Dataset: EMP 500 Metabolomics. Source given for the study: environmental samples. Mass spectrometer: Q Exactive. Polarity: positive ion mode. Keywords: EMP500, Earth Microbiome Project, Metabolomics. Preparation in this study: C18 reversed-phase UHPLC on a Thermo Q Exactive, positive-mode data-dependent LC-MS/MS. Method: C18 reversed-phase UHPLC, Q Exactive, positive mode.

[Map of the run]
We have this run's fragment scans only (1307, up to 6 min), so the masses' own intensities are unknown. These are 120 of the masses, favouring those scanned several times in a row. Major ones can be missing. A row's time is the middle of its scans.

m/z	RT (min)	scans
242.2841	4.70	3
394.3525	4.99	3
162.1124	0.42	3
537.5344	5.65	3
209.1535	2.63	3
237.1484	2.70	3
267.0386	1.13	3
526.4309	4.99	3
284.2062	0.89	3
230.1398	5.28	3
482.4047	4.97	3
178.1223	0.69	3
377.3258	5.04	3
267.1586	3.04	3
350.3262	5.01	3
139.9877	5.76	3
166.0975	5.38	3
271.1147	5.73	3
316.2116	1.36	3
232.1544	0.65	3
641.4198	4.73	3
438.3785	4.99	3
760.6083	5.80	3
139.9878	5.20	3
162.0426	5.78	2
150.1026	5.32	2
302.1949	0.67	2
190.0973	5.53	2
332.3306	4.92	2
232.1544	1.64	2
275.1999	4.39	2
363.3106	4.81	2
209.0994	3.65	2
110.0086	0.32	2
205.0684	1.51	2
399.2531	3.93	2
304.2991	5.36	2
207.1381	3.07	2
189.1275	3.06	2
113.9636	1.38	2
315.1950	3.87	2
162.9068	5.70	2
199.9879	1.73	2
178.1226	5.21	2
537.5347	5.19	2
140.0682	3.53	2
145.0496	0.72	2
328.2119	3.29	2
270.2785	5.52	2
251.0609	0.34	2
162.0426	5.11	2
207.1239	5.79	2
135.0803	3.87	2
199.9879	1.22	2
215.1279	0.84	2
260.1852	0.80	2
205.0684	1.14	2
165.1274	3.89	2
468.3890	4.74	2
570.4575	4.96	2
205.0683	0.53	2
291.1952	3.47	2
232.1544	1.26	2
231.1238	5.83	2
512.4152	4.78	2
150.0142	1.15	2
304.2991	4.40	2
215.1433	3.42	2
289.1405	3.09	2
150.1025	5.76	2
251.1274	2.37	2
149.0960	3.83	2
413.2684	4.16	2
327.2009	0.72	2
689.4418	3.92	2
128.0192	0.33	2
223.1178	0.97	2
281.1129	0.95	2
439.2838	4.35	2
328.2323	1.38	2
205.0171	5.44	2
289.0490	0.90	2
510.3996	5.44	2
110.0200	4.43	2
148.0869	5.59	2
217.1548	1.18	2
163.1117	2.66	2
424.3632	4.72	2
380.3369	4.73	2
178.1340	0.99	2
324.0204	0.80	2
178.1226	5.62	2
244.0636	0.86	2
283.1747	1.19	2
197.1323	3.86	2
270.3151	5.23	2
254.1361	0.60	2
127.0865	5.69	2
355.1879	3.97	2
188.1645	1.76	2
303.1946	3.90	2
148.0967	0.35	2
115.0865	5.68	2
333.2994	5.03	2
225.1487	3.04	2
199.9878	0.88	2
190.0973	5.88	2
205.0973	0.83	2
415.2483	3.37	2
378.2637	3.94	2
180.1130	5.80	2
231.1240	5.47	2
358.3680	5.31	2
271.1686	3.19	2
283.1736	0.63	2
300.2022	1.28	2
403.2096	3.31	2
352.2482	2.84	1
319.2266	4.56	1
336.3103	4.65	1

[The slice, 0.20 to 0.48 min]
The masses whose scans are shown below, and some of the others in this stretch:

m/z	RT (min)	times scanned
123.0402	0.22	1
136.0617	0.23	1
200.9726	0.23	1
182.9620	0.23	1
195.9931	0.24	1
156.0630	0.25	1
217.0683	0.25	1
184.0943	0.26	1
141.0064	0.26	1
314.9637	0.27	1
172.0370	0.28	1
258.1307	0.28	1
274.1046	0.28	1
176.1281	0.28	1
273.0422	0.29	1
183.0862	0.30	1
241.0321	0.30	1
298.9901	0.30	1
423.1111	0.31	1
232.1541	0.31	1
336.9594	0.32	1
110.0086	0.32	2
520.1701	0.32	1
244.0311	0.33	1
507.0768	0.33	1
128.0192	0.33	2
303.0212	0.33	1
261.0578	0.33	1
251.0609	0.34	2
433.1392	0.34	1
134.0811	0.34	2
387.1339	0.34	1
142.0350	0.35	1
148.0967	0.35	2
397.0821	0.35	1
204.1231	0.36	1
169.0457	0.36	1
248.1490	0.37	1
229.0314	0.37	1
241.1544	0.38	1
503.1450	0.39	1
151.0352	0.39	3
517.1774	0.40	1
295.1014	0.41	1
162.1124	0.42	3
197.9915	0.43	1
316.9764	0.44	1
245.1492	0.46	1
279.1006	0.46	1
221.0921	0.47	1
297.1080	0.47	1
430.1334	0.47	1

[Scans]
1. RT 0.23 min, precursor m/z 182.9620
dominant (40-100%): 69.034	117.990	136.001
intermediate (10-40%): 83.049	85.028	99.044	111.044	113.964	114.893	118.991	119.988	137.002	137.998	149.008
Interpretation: Formula: undetermined. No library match.

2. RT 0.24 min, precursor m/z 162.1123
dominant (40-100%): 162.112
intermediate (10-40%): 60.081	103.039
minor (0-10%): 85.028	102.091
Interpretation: Composition C7H16NO3+; not identified further. Estimated probability 1.00.
Annotated peaks:
  60.081 C3H10N+
  85.028 C4H5O2+
  102.091 C5H12NO+
  103.039 C4H7O3+
  162.112 C7H16NO3+ precursor

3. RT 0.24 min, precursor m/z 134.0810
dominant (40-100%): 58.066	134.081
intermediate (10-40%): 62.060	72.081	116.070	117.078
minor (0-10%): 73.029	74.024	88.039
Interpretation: Composition C5H12NO3+; not identified further. Estimated probability 1.00.
Annotated peaks:
  58.066 C3H8N+
  62.060 C2H8NO+
  72.081 C4H10N+
  73.029 C3H5O2+
  74.024 C2H4NO2+
  88.039 C3H6NO2+
  116.070 C5H10NO2+
  134.081 C5H12NO3+ precursor

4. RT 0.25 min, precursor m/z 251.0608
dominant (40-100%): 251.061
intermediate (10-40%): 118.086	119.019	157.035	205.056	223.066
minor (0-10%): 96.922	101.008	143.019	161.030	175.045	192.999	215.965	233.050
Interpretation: Mass differences fit H2O to 233.050, CO to 223.066, CH2O2 to 205.056, C5H8O4 to 119.019. Formula: undetermined. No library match.

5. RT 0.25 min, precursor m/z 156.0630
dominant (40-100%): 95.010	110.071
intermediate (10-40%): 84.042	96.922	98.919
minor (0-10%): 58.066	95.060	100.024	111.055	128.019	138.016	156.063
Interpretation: C5H11NNaO3+; most likely C5H11NO3 as [M+Na]+. No structure assigned. Estimated probability 0.89.
Annotated peaks:
  58.066 C3H8N+
  84.042 C2H7NNaO+
  95.010 C3H4NaO2+
  156.063 C5H11NNaO3+ precursor

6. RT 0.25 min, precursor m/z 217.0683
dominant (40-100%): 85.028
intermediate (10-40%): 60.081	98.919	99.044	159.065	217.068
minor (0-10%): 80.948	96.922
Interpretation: Reads as inorganic or metal-containing ion. A better scan would help confirm this. Estimated probability 0.78.

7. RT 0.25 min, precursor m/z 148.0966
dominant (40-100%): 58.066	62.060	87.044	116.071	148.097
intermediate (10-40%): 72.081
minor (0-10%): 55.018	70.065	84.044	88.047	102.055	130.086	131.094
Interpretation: Composition C6H14NO3+; not identified further. Estimated probability 1.00.
Annotated peaks:
  55.018 C3H3O+
  58.066 C3H8N+
  62.060 C2H8NO+
  72.081 C4H10N+
  84.044 C4H6NO+
  87.044 C4H7O2+
  116.071 C5H10NO2+
  130.086 C6H12NO2+
  148.097 C6H14NO3+ precursor

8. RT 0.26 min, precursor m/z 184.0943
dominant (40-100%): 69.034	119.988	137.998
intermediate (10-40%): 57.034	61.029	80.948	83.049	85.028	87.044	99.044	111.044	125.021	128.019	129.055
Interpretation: C7H15NNaO3+; most likely C7H15NO3 as [M+Na]+. No structure assigned. Another ion of the same compound would help confirm this. Estimated probability 0.75.
Annotated peaks:
  57.034 C3H5O+
  61.029 C2H5O2+
  69.034 C4H5O+
  83.049 C5H7O+
  85.028 C4H5O2+
  87.044 C4H7O2+
  99.044 C5H7O2+
  111.044 C6H7O2+
  125.021 C4H6NaO3+
  129.055 C6H9O3+

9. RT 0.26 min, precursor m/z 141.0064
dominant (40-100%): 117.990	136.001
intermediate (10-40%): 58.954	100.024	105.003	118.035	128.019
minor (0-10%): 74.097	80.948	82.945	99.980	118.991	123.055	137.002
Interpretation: Reads as magnesium adduct ion (MgC4H6N2Cl+). Estimated probability 0.69.

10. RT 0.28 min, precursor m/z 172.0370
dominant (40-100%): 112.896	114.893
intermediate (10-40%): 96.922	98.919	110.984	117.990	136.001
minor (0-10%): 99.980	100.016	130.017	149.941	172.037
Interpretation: Elutes with scan 5, and the two masses fit one molecule, C5H11NO3, as [M+Na]+ there and [M+K]+ here. So this ion is probably C5H11KNO3+.

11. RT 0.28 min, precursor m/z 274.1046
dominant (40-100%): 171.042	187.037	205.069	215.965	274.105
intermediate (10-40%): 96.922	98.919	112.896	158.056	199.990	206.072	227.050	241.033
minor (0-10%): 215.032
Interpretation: Formula: undetermined. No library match.

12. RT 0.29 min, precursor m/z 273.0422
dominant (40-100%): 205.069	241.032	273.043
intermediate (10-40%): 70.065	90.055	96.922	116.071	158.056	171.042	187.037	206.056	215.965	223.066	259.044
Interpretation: Fragments with one fitting formula: 70.065 C4H8N+. Formula: undetermined. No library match.

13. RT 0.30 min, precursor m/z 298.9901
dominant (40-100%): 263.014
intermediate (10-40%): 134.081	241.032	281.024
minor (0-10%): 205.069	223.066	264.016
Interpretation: Mass differences fit HCl to 263.014. Formula: undetermined. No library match.

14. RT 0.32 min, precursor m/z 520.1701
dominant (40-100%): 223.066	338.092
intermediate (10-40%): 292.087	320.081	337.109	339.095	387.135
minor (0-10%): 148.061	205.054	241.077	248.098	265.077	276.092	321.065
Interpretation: Formula: undetermined. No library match.

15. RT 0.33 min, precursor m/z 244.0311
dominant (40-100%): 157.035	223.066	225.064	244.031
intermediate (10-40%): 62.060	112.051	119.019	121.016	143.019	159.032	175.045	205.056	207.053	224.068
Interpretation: Formula: undetermined. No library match.

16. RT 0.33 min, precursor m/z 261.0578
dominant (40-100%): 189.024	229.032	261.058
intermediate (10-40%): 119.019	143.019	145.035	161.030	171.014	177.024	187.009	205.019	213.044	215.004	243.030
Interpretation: Ion formula probably C8H14NaO8+. The call may need more than this one scan.

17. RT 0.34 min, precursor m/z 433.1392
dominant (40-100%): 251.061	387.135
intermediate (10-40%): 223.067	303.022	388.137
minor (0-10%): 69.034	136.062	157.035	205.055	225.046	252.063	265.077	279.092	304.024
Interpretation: Mass differences fit CH2O2 to 387.135. Fragments with one fitting formula: 136.062 C5H6N5+. Formula: undetermined. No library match.

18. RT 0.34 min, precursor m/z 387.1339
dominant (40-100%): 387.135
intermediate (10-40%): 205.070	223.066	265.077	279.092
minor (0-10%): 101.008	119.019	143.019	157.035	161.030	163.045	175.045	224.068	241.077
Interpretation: Mass differences fit C6H10O4 to 241.077. Formula: undetermined. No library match.

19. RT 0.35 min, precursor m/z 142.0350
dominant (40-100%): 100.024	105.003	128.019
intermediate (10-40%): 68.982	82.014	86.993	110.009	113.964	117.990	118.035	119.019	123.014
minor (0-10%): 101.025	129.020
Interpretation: Reads as magnesium adduct ion (MgC4H8NO3+). Estimated probability 0.70.

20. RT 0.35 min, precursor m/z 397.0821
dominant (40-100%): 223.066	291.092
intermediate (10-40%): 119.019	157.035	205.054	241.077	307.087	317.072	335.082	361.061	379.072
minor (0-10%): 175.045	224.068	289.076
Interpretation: Mass differences fit H2O to 379.072, 2 H2O to 361.061. Ranked ion formulas (unconfirmed): C15H17N4O7S+ 0.10. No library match.

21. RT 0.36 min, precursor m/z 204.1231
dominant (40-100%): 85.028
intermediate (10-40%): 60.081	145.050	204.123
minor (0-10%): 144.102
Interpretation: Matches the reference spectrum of Acetylcarnitine. Formula C9H18NO4, ion [M]+, structure CC(=O)OC(CC(=O)O)C[N+](C)(C)C. Belongs to Lipids and lipid-like molecules / Fatty Acyls.
Annotated peaks:
  60.081 C3H10N+ protonated trimethylamine
  85.028 C4H5O2+ acylcarnitine marker
  144.102 C7H14NO2+
  145.050 C6H9O4+
  204.123 C9H18NO4+ precursor

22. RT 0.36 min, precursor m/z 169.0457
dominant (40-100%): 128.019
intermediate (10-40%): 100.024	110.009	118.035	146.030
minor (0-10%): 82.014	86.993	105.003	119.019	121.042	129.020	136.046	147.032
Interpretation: Reads as magnesium adduct ion (MgC5H9N2O3+). Estimated probability 0.93.

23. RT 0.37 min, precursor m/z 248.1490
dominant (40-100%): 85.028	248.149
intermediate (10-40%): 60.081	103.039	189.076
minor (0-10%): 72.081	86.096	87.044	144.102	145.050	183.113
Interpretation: CAR 4:0;O, C11H21NO5, [M+H]+ (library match). The places of the oxygens and of any double bond are not determined.
Annotated peaks:
  60.081 C3H10N+
  85.028 C4H5O2+
  103.039 C4H7O3+
  144.102 C7H14NO2+
  189.076 C8H13O5+
  248.149 C11H22NO5+ precursor

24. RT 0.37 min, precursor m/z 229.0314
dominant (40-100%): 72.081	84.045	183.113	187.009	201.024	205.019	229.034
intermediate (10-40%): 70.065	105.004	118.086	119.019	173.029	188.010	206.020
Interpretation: Ranked ion formulas (unconfirmed): C5H13N2O4S2+ 0.22. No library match.

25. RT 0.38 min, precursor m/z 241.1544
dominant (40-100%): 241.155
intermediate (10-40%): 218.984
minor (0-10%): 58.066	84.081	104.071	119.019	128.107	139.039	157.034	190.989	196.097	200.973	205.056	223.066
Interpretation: Ion formula probably C12H21N2O3+. The call may need more than this one scan.

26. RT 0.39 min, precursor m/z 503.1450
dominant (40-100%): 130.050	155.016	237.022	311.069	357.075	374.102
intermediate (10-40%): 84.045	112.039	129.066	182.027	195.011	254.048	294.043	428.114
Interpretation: Mass differences fit C2H5NO2 to 428.114, C5H7NO3 to 374.102. Fragments with one fitting formula: 130.050 C5H8NO3+, 129.066 C5H9N2O2+, 112.039 C5H6NO2+, 84.045 C4H6NO+. Ranked ion formulas (unconfirmed): C22H28N2NaO8S+ 0.22. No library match.

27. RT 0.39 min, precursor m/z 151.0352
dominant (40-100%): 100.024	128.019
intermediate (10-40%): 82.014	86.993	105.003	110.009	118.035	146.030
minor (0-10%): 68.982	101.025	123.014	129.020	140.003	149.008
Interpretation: Reads as magnesium adduct ion (MgC5H7N2O2+). Estimated probability 0.79.

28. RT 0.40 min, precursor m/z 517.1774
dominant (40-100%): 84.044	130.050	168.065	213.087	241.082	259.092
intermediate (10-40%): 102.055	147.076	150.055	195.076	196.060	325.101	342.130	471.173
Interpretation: Ion formula probably C20H29N4O12+. Estimated probability 0.80. Class: Carboxylic acids and derivatives.
Annotated peaks:
  84.044 C4H6NO+
  102.055 C4H8NO2+
  130.050 C5H8NO3+
  147.076 C5H11N2O3+
  150.055 C8H8NO2+
  168.065 C8H10NO3+
  195.076 C9H11N2O3+
  196.060 C9H10NO4+
  213.087 C9H13N2O4+
  241.082 C10H13N2O5+
  259.092 C10H15N2O6+
  342.130 C14H20N3O7+
  471.173 C19H27N4O10+

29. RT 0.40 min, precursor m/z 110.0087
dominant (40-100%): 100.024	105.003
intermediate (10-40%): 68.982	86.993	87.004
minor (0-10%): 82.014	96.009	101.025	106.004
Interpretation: Reads as magnesium adduct ion (MgC3H4NO2+). Estimated probability 0.96.

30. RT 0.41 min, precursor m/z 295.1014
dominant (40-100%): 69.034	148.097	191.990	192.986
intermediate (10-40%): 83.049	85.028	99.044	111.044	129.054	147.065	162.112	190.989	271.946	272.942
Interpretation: Fragments with one fitting formula: 148.097 C6H14NO3+, 85.028 C4H5O2+, 83.049 C5H7O+, 69.034 C4H5O+. Formula: undetermined. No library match.

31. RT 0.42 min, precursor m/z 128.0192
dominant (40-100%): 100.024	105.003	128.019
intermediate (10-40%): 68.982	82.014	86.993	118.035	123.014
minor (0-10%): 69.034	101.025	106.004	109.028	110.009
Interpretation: Reads as magnesium adduct ion (MgC3H6NO3+). Estimated probability 0.73.

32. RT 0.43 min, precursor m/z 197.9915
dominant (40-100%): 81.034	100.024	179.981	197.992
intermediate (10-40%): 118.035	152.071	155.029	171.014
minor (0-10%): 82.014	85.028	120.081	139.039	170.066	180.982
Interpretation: Mass differences fit H2O to 179.981, SO3 to 118.035. Formula: undetermined. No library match.

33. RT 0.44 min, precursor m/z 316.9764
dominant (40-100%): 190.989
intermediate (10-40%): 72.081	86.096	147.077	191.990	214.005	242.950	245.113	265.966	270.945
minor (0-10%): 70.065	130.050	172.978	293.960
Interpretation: Reads as inorganic or metal-containing ion. A better scan would help confirm this. Estimated probability 0.63.

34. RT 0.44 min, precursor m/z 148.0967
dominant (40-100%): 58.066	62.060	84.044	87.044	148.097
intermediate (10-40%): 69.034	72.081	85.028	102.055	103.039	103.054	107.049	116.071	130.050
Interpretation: Composition C6H14NO3+; not identified further. Estimated probability 0.98.
Annotated peaks:
  58.066 C3H8N+
  62.060 C2H8NO+
  69.034 C4H5O+
  72.081 C4H10N+
  84.044 C4H6NO+
  85.028 C4H5O2+
  87.044 C4H7O2+
  102.055 C4H8NO2+
  103.039 C4H7O3+
  116.071 C5H10NO2+
  148.097 C6H14NO3+ precursor

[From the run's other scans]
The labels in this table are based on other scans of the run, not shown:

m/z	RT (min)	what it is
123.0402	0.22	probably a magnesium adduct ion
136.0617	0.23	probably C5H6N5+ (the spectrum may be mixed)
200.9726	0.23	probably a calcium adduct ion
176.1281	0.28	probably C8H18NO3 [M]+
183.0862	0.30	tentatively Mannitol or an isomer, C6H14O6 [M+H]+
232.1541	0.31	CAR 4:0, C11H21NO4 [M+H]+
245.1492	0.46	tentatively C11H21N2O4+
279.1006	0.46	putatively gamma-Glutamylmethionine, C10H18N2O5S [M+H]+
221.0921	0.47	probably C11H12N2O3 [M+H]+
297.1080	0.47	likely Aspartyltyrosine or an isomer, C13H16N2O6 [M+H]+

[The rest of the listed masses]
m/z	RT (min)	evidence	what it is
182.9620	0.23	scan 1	no label
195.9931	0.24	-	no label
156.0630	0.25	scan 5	probably C5H11NO3 [M+Na]+
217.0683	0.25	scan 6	probably an inorganic or metal-containing ion
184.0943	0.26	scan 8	probably C7H15NO3 [M+Na]+
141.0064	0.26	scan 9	probably a magnesium adduct ion
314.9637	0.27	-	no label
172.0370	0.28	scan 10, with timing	probably [M+K]+ of the molecule that gives 156.0630 (C5H11NO3)
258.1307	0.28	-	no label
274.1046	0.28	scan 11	no label
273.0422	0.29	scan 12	no label
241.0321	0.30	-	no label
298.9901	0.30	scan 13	no label
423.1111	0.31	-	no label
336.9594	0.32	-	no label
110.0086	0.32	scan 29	probably a magnesium adduct ion
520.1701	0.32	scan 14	no label
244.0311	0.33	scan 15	no label
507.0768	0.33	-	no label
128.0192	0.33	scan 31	probably a magnesium adduct ion
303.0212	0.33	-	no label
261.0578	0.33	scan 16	tentatively C8H14NaO8+
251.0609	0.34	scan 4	no label
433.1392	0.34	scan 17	no label
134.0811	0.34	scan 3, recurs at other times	C5H12NO3+ (perhaps background, or a peak's tail)
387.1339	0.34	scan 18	no label
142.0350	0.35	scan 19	probably a magnesium adduct ion
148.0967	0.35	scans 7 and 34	C6H14NO3+
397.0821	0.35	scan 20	no label
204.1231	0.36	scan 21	putatively Acetylcarnitine, C9H18NO4 [M]+
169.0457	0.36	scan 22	probably a magnesium adduct ion
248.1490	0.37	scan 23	putatively CAR 4:0;O, C11H21NO5 [M+H]+
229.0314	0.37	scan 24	no label
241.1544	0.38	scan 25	tentatively C12H21N2O3+
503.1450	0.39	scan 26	no label
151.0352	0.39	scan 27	probably a magnesium adduct ion
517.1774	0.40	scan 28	tentatively C20H29N4O12+
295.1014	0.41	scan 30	no label
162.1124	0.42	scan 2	C7H16NO3+
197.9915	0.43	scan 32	no label
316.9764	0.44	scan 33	probably an inorganic or metal-containing ion
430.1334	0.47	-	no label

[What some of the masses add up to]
- At 0.25 min, 2 masses probably come from one molecule, C5H11NO3: 156.0630 [M+Na]+ and 172.0370 [M+K]+.